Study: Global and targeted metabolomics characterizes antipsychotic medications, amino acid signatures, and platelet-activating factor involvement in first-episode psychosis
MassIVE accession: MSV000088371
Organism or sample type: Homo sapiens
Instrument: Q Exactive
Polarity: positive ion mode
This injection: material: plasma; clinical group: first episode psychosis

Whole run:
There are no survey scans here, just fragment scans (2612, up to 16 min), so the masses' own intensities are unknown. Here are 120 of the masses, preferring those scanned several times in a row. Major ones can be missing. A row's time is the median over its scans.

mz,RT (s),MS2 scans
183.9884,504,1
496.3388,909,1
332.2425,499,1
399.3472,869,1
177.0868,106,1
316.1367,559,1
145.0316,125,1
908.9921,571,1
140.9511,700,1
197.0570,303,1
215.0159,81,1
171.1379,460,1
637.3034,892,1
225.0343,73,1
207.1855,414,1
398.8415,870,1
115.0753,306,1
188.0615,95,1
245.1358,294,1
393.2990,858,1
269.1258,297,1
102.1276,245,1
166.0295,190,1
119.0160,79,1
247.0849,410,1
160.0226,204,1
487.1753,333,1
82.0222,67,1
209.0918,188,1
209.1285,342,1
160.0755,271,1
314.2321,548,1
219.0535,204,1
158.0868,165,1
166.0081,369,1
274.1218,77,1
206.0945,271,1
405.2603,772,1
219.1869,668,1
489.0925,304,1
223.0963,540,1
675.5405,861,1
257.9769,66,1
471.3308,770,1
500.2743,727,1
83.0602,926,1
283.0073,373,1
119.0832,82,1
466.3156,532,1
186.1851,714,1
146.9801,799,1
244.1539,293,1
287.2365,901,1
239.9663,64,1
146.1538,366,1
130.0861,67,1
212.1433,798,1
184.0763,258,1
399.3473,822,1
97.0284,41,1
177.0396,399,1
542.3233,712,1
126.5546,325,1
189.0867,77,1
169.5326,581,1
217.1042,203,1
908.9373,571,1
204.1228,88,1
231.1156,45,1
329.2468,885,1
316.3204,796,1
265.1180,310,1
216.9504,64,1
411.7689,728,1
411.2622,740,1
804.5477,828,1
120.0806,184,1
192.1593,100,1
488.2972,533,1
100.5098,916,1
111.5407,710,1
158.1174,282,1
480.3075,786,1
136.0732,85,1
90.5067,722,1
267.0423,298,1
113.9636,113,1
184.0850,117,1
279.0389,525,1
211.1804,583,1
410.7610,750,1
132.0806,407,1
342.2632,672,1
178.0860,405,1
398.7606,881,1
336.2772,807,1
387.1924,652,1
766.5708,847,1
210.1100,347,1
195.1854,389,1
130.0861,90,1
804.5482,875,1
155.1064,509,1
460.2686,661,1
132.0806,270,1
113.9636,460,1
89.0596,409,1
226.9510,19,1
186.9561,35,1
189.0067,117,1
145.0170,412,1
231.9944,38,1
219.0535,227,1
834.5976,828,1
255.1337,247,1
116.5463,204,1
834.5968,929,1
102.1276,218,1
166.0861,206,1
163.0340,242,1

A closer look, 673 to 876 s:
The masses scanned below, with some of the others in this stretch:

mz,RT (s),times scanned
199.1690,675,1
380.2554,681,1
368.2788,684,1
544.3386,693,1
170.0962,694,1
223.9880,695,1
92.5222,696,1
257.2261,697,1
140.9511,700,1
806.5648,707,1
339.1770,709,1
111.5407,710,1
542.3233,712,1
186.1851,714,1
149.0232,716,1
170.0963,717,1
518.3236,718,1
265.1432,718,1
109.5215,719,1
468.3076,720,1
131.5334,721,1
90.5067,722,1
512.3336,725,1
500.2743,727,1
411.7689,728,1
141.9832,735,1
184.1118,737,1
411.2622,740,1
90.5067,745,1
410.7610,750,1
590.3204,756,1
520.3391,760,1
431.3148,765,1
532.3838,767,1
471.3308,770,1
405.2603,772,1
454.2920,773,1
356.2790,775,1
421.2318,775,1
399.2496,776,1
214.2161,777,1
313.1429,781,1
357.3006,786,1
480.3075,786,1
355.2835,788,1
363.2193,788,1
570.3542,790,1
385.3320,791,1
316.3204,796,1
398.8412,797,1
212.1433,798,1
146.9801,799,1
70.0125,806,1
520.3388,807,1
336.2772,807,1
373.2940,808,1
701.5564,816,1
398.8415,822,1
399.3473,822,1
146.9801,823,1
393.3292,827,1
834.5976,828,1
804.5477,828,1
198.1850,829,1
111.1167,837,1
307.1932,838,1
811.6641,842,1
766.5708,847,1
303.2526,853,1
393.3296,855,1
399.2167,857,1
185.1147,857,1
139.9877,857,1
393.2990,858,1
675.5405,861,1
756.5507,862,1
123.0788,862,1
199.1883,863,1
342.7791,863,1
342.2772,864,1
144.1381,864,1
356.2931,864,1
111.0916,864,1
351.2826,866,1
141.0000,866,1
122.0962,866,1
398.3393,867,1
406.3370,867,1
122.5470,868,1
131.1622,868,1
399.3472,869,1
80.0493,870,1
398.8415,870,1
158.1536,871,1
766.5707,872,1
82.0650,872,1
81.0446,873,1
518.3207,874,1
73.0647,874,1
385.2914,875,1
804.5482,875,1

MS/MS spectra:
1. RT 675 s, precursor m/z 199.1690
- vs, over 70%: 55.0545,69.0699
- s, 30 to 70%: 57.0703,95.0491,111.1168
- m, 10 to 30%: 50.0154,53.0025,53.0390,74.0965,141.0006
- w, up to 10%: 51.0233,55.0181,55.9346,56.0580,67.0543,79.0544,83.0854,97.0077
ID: Likely formula C12H22O2 ([M+H]+, ion C12H23O2+).
Assigned peaks: 50.0154 = C4H2+•; 51.0233 = C4H3+; 53.0025 = C3HO+; 53.0390 = C4H5+ (loss of C8H18O2); 55.0181 = C3H3O+ (loss of C9H20O); 55.0545 = C4H7+ (loss of C8H16O2); 57.0703 = C4H9+ (loss of C8H14O2); 67.0543 = C5H7+ (loss of C7H16O2); 69.0699 = C5H9+ (loss of C7H14O2); 79.0544 = C6H7+; 83.0854 = C6H11+ (loss of C6H12O2); 95.0491 = C6H7O+; 111.1168 = C8H15+ (loss of C4H8O2)
Chance of each structure for C12H22O2 [M+H]+: Citronellyloxyacetaldehyde, CC(C)=CCCC(C)CCOCC=O, p=0.20; Citronellyl acetate, CC(=O)OCCC(C)CCC=C(C)C, p=0.09; none of these, p=0.71

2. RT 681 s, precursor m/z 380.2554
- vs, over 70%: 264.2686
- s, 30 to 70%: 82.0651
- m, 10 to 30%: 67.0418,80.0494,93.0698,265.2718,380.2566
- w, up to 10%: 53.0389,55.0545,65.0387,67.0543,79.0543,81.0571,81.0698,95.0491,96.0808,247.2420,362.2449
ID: Level 3: C18H38NO5P | [M+H]+ | SPBP 18:1;O2 or isomer. Compound class: sphingoid base phosphate.
Assigned peaks: 67.0543 = C5H7+; 79.0543 = C6H7+; 81.0698 = C6H9+; 82.0651 = C5H8N+; 93.0698 = C7H9+; 96.0808 = C6H10N+; 362.2449 = C18H37NO4P+ (loss of H2O); 380.2566 = C18H39NO5P+ (precursor)

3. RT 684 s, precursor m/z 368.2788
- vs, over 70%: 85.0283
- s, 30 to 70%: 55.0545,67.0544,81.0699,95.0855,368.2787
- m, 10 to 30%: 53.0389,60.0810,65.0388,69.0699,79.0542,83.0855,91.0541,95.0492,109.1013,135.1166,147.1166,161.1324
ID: The ion is C21H38NO4+. Likely class: Fatty Acyls.
Assigned peaks: 53.0389 = C4H5+; 55.0545 = C4H7+; 60.0810 = C3H10N+; 65.0388 = C5H5+; 67.0544 = C5H7+; 69.0699 = C5H9+; 79.0542 = C6H7+; 81.0699 = C6H9+; 83.0855 = C6H11+; 85.0283 = C4H5O2+; 91.0541 = C7H7+; 95.0492 = C6H7O+; 95.0855 = C7H11+; 109.1013 = C8H13+; 135.1166 = C10H15+; 147.1166 = C11H15+; 161.1324 = C12H17+; 368.2787 = C21H38NO4+ (precursor)

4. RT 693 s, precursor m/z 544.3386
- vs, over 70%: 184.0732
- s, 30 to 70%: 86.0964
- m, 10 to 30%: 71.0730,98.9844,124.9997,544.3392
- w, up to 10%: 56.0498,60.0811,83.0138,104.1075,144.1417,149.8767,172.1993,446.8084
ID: Fragments are those of a lysophosphatidylcholine. Mass fits LPC 20:4, C28H50NO7P, as [M+H]+.
Assigned peaks: 60.0811 = C3H10N+; 86.0964 = C5H12N+; 98.9844 = H4O4P+; 104.1075 = C5H14NO+; 124.9997 = C2H6O4P+; 184.0732 = C5H15NO4P+; 544.3392 = C28H51NO7P+ (precursor)

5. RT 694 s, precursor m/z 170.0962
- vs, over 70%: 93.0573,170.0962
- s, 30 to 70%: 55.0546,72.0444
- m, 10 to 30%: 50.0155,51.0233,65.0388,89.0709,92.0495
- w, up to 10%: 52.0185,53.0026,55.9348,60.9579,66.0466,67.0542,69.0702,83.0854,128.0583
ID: The ion is C12H12N+. Likely class: Benzene and substituted derivatives.
Assigned peaks: 50.0155 = C4H2+•; 51.0233 = C4H3+ (loss of C8H9N); 55.0546 = C4H7+ (loss of C8H5N); 65.0388 = C5H5+ (loss of C7H7N); 92.0495 = C6H6N+ (loss of C6H6); 93.0573 = C6H7N+•; 170.0962 = C12H12N+ (precursor)

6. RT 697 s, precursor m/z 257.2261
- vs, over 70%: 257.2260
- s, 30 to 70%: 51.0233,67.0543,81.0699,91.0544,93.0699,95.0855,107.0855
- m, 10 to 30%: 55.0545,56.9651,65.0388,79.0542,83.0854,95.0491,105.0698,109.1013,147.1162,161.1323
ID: The ion is C19H29+. Likely class: Steroids and steroid derivatives.
Assigned peaks: 51.0233 = C4H3+; 55.0545 = C4H7+; 65.0388 = C5H5+ (loss of C14H24); 67.0543 = C5H7+ (loss of C14H22); 79.0542 = C6H7+ (loss of C13H22); 81.0699 = C6H9+ (loss of C13H20); 83.0854 = C6H11+ (loss of C13H18); 91.0544 = C7H7+ (loss of C12H22); 93.0699 = C7H9+ (loss of C12H20); 95.0855 = C7H11+ (loss of C12H18); 105.0698 = C8H9+ (loss of C11H20); 107.0855 = C8H11+ (loss of C11H18); 109.1013 = C8H13+ (loss of C11H16); 147.1162 = C11H15+ (loss of C8H14); 161.1323 = C12H17+ (loss of C7H12); 257.2260 = C19H29+ (precursor)
Chance of each structure: Androstane-3,17-diol, CC12CCC3C(CCC4CC(O)CCC43C)C1CCC2O as [M+H-2H2O]+, p=0.20; CC12C=CCC1C1CC=C3CCCCC3(C)C1CC2 as [M+H]+, p=0.12; Androstenol, CC12C=CCC1C1CCC3CC(O)CCC3(C)C1CC2 as [M+H-H2O]+, p=0.09; CC12CCCC=C1CCC1C2CCC2(C)C(O)CCC12 as [M+H-H2O]+, p=0.06; CC12CCCC1C1C(O)C=C3CCCCC3(C)C1CC2 as [M+H-H2O]+, p=0.05; none of these, p=0.48

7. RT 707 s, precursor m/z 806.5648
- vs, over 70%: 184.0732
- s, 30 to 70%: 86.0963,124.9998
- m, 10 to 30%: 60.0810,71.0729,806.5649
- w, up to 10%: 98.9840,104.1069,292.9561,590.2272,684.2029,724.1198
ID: phosphatidylcholine; PC 38:6; C46H80NO8P; [M+H]+.
Assigned peaks: 60.0810 = C3H10N+; 86.0963 = C5H12N+; 124.9998 = C2H6O4P+; 184.0732 = C5H15NO4P+; 806.5649 = C46H81NO8P+ (precursor)

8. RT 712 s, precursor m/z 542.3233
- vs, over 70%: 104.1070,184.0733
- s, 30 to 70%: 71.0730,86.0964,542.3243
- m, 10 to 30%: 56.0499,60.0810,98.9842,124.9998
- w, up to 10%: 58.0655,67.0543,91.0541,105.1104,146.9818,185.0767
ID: The ion is C28H49NO7P+. Likely class: Glycerophospholipids.
Assigned peaks: 56.0499 = C3H6N+; 58.0655 = C3H8N+; 60.0810 = C3H10N+; 86.0964 = C5H12N+; 98.9842 = H4O4P+; 104.1070 = C5H14NO+; 124.9998 = C2H6O4P+; 184.0733 = C5H15NO4P+; 542.3243 = C28H49NO7P+ (precursor)

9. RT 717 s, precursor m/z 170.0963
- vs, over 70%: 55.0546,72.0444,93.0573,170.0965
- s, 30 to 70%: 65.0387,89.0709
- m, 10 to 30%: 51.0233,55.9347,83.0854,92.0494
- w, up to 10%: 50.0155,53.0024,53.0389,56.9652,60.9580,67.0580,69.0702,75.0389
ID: The ion is C12H12N+. Likely class: Benzene and substituted derivatives.
Assigned peaks: 51.0233 = C4H3+ (loss of C8H9N); 53.0389 = C4H5+ (loss of C8H7N); 55.0546 = C4H7+ (loss of C8H5N); 65.0387 = C5H5+ (loss of C7H7N); 92.0494 = C6H6N+ (loss of C6H6); 93.0573 = C6H7N+•; 170.0965 = C12H12N+ (precursor)

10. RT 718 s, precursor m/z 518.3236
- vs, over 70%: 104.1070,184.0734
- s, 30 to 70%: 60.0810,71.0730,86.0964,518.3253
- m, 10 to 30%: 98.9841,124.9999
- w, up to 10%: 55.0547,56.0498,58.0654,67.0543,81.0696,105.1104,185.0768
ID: lysophosphatidylcholine; LPC 18:3; C26H48NO7P; [M+H]+.
Assigned peaks: 56.0498 = C3H6N+; 58.0654 = C3H8N+; 60.0810 = C3H10N+; 86.0964 = C5H12N+; 98.9841 = H4O4P+; 104.1070 = C5H14NO+; 124.9999 = C2H6O4P+; 184.0734 = C5H15NO4P+; 518.3253 = C26H49NO7P+ (precursor)

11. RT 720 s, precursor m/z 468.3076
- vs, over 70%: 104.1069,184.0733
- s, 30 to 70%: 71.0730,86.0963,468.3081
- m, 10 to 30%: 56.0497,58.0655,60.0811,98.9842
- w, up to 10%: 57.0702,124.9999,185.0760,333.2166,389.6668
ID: Lipid: LPC 14:0 (C22H46NO7P, [M+H]+).
Assigned peaks: 56.0497 = C3H6N+; 58.0655 = C3H8N+; 60.0811 = C3H10N+; 86.0963 = C5H12N+; 98.9842 = H4O4P+; 104.1069 = C5H14NO+; 124.9999 = C2H6O4P+; 184.0733 = C5H15NO4P+; 468.3081 = C22H47NO7P+ (precursor)

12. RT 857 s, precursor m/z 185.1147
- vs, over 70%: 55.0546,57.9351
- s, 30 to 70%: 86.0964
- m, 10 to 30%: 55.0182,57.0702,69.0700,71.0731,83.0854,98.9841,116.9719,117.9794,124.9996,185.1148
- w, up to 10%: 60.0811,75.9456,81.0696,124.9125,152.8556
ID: Fragments with one fitting formula: 60.0811 C3H10N+, 57.0702 C4H9+.

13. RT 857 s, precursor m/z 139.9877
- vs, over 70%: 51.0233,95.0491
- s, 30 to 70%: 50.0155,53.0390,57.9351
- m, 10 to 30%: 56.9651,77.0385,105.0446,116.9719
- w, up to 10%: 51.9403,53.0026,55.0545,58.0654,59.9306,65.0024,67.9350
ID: No annotation.

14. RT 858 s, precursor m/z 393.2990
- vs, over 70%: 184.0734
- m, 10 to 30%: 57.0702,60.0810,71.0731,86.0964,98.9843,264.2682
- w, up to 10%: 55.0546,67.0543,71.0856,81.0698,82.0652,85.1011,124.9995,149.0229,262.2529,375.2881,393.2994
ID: Fragments with one fitting formula: 86.0964 C5H12N+, 85.1011 C6H13+, 82.0652 C5H8N+, 71.0856 C5H11+, 67.0543 C5H7+, 60.0810 C3H10N+, 57.0702 C4H9+, 55.0546 C4H7+.

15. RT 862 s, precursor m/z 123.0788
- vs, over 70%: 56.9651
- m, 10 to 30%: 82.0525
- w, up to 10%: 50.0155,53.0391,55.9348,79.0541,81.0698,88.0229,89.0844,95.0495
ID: Fragments with one fitting formula: 95.0495 C6H7O+, 81.0698 C6H9+, 79.0541 C6H7+, 53.0391 C4H5+.

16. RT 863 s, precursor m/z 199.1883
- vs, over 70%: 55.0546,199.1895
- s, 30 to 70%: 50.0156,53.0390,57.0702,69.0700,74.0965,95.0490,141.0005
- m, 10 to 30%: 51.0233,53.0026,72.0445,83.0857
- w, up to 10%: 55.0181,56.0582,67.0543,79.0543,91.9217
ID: Likely formula C12H23NO ([M+H]+, ion C12H24NO+). What was isolated is the M+1 isotope of that ion.

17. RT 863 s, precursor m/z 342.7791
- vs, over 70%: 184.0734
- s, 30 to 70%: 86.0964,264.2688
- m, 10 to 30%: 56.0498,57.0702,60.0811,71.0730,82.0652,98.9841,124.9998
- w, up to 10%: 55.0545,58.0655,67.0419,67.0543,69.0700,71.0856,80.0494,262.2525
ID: Fragments with one fitting formula: 86.0964 C5H12N+, 82.0652 C5H8N+, 80.0494 C5H6N+, 71.0856 C5H11+, 67.0543 C5H7+, 60.0811 C3H10N+, 58.0655 C3H8N+, 57.0702 C4H9+, 56.0498 C3H6N+, 55.0545 C4H7+.

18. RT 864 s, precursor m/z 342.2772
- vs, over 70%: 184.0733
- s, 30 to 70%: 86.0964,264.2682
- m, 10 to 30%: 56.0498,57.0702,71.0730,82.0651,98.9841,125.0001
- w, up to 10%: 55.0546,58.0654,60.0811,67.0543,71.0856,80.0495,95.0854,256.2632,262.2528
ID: Fragments with one fitting formula: 86.0964 C5H12N+, 82.0651 C5H8N+, 80.0495 C5H6N+, 71.0856 C5H11+, 67.0543 C5H7+, 60.0811 C3H10N+, 58.0654 C3H8N+, 57.0702 C4H9+, 56.0498 C3H6N+, 55.0546 C4H7+.

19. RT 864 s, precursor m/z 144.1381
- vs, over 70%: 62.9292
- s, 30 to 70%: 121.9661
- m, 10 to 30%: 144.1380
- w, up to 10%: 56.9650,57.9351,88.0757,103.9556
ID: The ion is C8H18NO+. A better scan would help confirm this. Some main peaks are unassigned, so the spectrum may be mixed.

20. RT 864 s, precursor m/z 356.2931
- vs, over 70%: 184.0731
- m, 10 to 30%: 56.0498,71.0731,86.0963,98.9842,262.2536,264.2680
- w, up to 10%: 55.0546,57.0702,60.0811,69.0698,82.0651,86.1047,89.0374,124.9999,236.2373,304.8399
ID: Fragments with one fitting formula: 86.0963 C5H12N+, 82.0651 C5H8N+, 69.0698 C5H9+, 57.0702 C4H9+, 56.0498 C3H6N+.

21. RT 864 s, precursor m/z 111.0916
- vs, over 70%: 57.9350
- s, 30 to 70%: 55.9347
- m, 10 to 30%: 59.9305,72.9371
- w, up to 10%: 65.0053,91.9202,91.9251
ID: Reads as inorganic or metal-containing ion.

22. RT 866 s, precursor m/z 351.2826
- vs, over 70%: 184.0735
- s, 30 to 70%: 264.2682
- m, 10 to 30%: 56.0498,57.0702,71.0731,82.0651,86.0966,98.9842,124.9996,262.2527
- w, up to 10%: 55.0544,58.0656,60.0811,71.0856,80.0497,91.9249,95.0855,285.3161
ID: Fragments with one fitting formula: 86.0966 C5H12N+, 82.0651 C5H8N+, 71.0856 C5H11+, 60.0811 C3H10N+, 57.0702 C4H9+, 56.0498 C3H6N+, 55.0544 C4H7+.

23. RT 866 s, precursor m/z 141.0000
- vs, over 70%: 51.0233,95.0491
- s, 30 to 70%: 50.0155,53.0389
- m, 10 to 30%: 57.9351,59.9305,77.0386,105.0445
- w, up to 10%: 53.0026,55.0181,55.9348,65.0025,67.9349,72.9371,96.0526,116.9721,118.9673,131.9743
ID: The ion is C6H5O2S+. Likely class: Benzene and substituted derivatives.
Assigned peaks: 50.0155 = C4H2+•; 51.0233 = C4H3+ (loss of C2H2O2S); 53.0389 = C4H5+ (loss of C2O2S); 65.0025 = C4HO+ (loss of C2H4OS); 77.0386 = C6H5+ (loss of O2S)

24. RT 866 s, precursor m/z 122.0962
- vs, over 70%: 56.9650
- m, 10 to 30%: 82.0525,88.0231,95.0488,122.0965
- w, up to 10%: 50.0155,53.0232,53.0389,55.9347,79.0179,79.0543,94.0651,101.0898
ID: The ion is C8H12N+. Some main peaks are unassigned, so the spectrum may be mixed.

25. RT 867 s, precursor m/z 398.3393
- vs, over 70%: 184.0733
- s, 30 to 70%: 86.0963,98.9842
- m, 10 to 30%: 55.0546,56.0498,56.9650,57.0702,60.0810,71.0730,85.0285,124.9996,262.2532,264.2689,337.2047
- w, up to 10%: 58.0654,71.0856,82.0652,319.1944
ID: Fragments with one fitting formula: 86.0963 C5H12N+, 85.0285 C4H5O2+, 82.0652 C5H8N+, 71.0856 C5H11+, 60.0810 C3H10N+, 58.0654 C3H8N+, 57.0702 C4H9+, 56.0498 C3H6N+, 55.0546 C4H7+.

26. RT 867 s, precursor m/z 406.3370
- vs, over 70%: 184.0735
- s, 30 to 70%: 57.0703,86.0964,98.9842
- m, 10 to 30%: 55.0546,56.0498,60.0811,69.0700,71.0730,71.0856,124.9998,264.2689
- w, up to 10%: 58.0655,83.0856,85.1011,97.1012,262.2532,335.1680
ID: Fragments with one fitting formula: 86.0964 C5H12N+, 85.1011 C6H13+, 83.0856 C6H11+, 71.0856 C5H11+, 69.0700 C5H9+, 60.0811 C3H10N+, 57.0703 C4H9+, 56.0498 C3H6N+, 55.0546 C4H7+.

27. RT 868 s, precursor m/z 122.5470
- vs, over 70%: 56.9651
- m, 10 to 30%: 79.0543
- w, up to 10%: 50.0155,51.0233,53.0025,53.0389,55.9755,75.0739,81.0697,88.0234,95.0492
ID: No annotation.

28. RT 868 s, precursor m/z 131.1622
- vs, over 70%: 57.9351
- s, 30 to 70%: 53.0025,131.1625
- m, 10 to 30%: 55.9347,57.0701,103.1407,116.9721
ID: Reads as inorganic or metal-containing ion. A better scan would help confirm this.

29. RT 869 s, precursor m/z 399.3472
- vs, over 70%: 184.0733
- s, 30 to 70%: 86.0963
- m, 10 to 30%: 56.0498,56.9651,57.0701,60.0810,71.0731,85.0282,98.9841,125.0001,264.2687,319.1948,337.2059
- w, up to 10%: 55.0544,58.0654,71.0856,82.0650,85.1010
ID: Fragments with one fitting formula: 86.0963 C5H12N+, 85.1010 C6H13+, 85.0282 C4H5O2+, 82.0650 C5H8N+, 71.0856 C5H11+, 60.0810 C3H10N+, 58.0654 C3H8N+, 57.0701 C4H9+, 56.0498 C3H6N+, 55.0544 C4H7+.

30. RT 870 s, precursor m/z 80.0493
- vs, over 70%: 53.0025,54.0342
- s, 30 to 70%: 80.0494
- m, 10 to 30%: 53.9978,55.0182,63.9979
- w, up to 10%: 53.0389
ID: The ion is C5H6N+.

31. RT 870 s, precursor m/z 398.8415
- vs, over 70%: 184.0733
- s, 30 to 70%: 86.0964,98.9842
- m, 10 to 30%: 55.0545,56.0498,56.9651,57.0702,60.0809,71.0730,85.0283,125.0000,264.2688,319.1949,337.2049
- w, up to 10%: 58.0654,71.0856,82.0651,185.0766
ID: Fragments with one fitting formula: 86.0964 C5H12N+, 85.0283 C4H5O2+, 82.0651 C5H8N+, 71.0856 C5H11+, 60.0809 C3H10N+, 58.0654 C3H8N+, 57.0702 C4H9+, 56.0498 C3H6N+, 55.0545 C4H7+.

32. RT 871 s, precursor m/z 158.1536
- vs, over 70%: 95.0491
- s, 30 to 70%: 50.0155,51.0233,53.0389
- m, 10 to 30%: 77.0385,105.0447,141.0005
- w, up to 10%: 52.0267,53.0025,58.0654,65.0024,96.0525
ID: Unassigned.

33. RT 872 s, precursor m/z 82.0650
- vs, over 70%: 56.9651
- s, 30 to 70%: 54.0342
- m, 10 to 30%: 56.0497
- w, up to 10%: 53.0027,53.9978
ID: The ion is C5H8N+. Some main peaks are unassigned, so the spectrum may be mixed.

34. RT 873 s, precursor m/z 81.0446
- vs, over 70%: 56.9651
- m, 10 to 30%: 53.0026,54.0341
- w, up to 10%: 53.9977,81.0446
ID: Ion formula probably C4H5N2+. Some main peaks are unassigned, so the spectrum may be mixed.

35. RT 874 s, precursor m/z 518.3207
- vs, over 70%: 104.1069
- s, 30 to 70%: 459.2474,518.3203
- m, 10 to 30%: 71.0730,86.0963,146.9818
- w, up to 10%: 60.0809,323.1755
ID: A weak lead: LPC 16:0, C24H50NO7P, [M+Na]+.
Assigned peaks: 60.0809 = C3H10N+; 86.0963 = C5H12N+; 104.1069 = C5H14NO+; 146.9818 = C2H5NaO4P+; 459.2474 = C21H41NaO7P+ (loss of C3H9N); 518.3203 = C24H50NNaO7P+ (precursor)

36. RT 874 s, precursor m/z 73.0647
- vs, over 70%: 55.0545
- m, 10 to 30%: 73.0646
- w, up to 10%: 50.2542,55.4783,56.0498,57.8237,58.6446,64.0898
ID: Likely formula C4H8O ([M+H]+, ion C4H9O+). Likely class: Organooxygen compounds. A better scan would help confirm this.
Assigned peaks: 55.0545 = C4H7+ (loss of H2O); 73.0646 = C4H9O+ (precursor)
Chance of each structure for C4H8O [M+H]+: 2-methylpropanal, CC(C)C=O, p=0.32; Butanone, CCC(C)=O, p=0.14; Butanal, CCCC=O, p=0.09; none of these, p=0.45

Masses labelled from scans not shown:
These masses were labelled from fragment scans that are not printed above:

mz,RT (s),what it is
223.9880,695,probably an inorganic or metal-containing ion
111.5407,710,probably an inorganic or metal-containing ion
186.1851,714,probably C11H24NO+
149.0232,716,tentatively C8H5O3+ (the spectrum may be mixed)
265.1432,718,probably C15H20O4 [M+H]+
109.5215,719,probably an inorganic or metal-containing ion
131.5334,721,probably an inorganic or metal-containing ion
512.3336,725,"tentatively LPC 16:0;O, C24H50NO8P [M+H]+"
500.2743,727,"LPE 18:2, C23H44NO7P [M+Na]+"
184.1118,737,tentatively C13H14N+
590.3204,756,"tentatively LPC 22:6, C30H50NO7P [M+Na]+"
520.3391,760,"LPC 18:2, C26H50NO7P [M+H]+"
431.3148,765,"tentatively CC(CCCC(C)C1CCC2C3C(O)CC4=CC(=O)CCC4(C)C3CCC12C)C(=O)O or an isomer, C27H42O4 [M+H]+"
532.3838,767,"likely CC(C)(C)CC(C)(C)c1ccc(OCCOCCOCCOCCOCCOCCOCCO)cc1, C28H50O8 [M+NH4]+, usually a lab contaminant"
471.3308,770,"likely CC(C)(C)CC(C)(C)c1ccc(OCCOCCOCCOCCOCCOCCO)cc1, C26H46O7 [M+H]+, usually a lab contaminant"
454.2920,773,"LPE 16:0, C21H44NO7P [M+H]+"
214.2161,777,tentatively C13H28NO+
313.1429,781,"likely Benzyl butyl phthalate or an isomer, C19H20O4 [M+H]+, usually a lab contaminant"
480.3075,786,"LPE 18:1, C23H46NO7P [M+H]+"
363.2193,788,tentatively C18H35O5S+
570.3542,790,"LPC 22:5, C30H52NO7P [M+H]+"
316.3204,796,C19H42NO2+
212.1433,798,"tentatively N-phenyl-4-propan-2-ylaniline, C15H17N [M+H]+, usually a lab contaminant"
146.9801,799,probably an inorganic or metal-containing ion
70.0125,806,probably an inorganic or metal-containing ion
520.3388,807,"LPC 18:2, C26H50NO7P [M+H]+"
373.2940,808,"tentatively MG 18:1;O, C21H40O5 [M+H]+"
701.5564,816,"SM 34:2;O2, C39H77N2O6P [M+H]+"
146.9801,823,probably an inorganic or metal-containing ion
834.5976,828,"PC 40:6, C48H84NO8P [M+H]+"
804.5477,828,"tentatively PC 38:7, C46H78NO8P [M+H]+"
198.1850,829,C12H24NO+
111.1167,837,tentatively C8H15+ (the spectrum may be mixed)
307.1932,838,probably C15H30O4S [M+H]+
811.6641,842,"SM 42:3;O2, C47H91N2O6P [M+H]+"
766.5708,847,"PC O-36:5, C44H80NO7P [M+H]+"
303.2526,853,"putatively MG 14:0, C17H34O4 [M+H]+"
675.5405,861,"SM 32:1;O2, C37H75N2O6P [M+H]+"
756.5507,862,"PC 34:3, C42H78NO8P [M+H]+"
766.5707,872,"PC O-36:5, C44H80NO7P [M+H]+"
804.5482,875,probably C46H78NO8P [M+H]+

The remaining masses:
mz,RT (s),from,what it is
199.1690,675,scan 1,probably C12H22O2 [M+H]+
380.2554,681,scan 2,"tentatively SPBP 18:1;O2 or an isomer, C18H38NO5P [M+H]+"
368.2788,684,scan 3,C21H38NO4+
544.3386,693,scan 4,"LPC 20:4, C28H50NO7P [M+H]+"
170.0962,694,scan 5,C12H12N+
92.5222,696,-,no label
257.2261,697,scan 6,C19H29+
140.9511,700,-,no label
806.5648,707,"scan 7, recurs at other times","PC 38:6, C46H80NO8P [M+H]+ (perhaps background, or a peak's tail)"
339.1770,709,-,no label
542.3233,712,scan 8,C28H49NO7P+
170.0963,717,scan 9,C12H12N+
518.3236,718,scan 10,"LPC 18:3, C26H48NO7P [M+H]+"
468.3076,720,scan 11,"LPC 14:0, C22H46NO7P [M+H]+"
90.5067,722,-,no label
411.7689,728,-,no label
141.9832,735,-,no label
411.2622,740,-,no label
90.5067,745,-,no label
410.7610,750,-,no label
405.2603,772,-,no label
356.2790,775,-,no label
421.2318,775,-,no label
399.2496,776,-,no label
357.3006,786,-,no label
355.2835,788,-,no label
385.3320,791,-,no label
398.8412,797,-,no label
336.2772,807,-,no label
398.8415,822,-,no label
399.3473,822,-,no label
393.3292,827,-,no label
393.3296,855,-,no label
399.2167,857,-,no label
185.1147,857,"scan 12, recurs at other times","no label (perhaps background, or a peak's tail)"
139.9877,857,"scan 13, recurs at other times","no label (perhaps background, or a peak's tail)"
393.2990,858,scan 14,no label
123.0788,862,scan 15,no label
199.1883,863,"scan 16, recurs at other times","perhaps an isotope peak of C12H24NO+ (perhaps background, or a peak's tail)"
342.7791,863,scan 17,no label
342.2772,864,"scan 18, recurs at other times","no label (perhaps background, or a peak's tail)"
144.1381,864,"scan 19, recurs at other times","probably C8H18NO+ (the spectrum may be mixed) (perhaps background, or a peak's tail)"
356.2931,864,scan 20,no label
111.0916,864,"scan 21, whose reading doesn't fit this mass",no label
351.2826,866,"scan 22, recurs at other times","no label (perhaps background, or a peak's tail)"
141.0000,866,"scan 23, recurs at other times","C6H5O2S+ (perhaps background, or a peak's tail)"
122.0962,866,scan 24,probably C8H12N+ (the spectrum may be mixed)
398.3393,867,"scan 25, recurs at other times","no label (perhaps background, or a peak's tail)"
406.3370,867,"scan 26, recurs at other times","no label (perhaps background, or a peak's tail)"
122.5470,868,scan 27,no label
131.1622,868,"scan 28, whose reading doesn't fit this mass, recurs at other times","no label (perhaps background, or a peak's tail)"
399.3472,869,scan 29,no label
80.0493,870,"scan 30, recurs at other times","probably C5H6N+ (perhaps background, or a peak's tail)"
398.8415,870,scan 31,no label
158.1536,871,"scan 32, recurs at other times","no label (perhaps background, or a peak's tail)"
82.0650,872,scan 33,probably C5H8N+ (the spectrum may be mixed)
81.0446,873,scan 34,tentatively C4H5N2+ (the spectrum may be mixed)
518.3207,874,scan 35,"tentatively LPC 16:0, C24H50NO7P [M+Na]+"
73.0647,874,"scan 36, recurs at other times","probably C4H8O [M+H]+ (perhaps background, or a peak's tail)"
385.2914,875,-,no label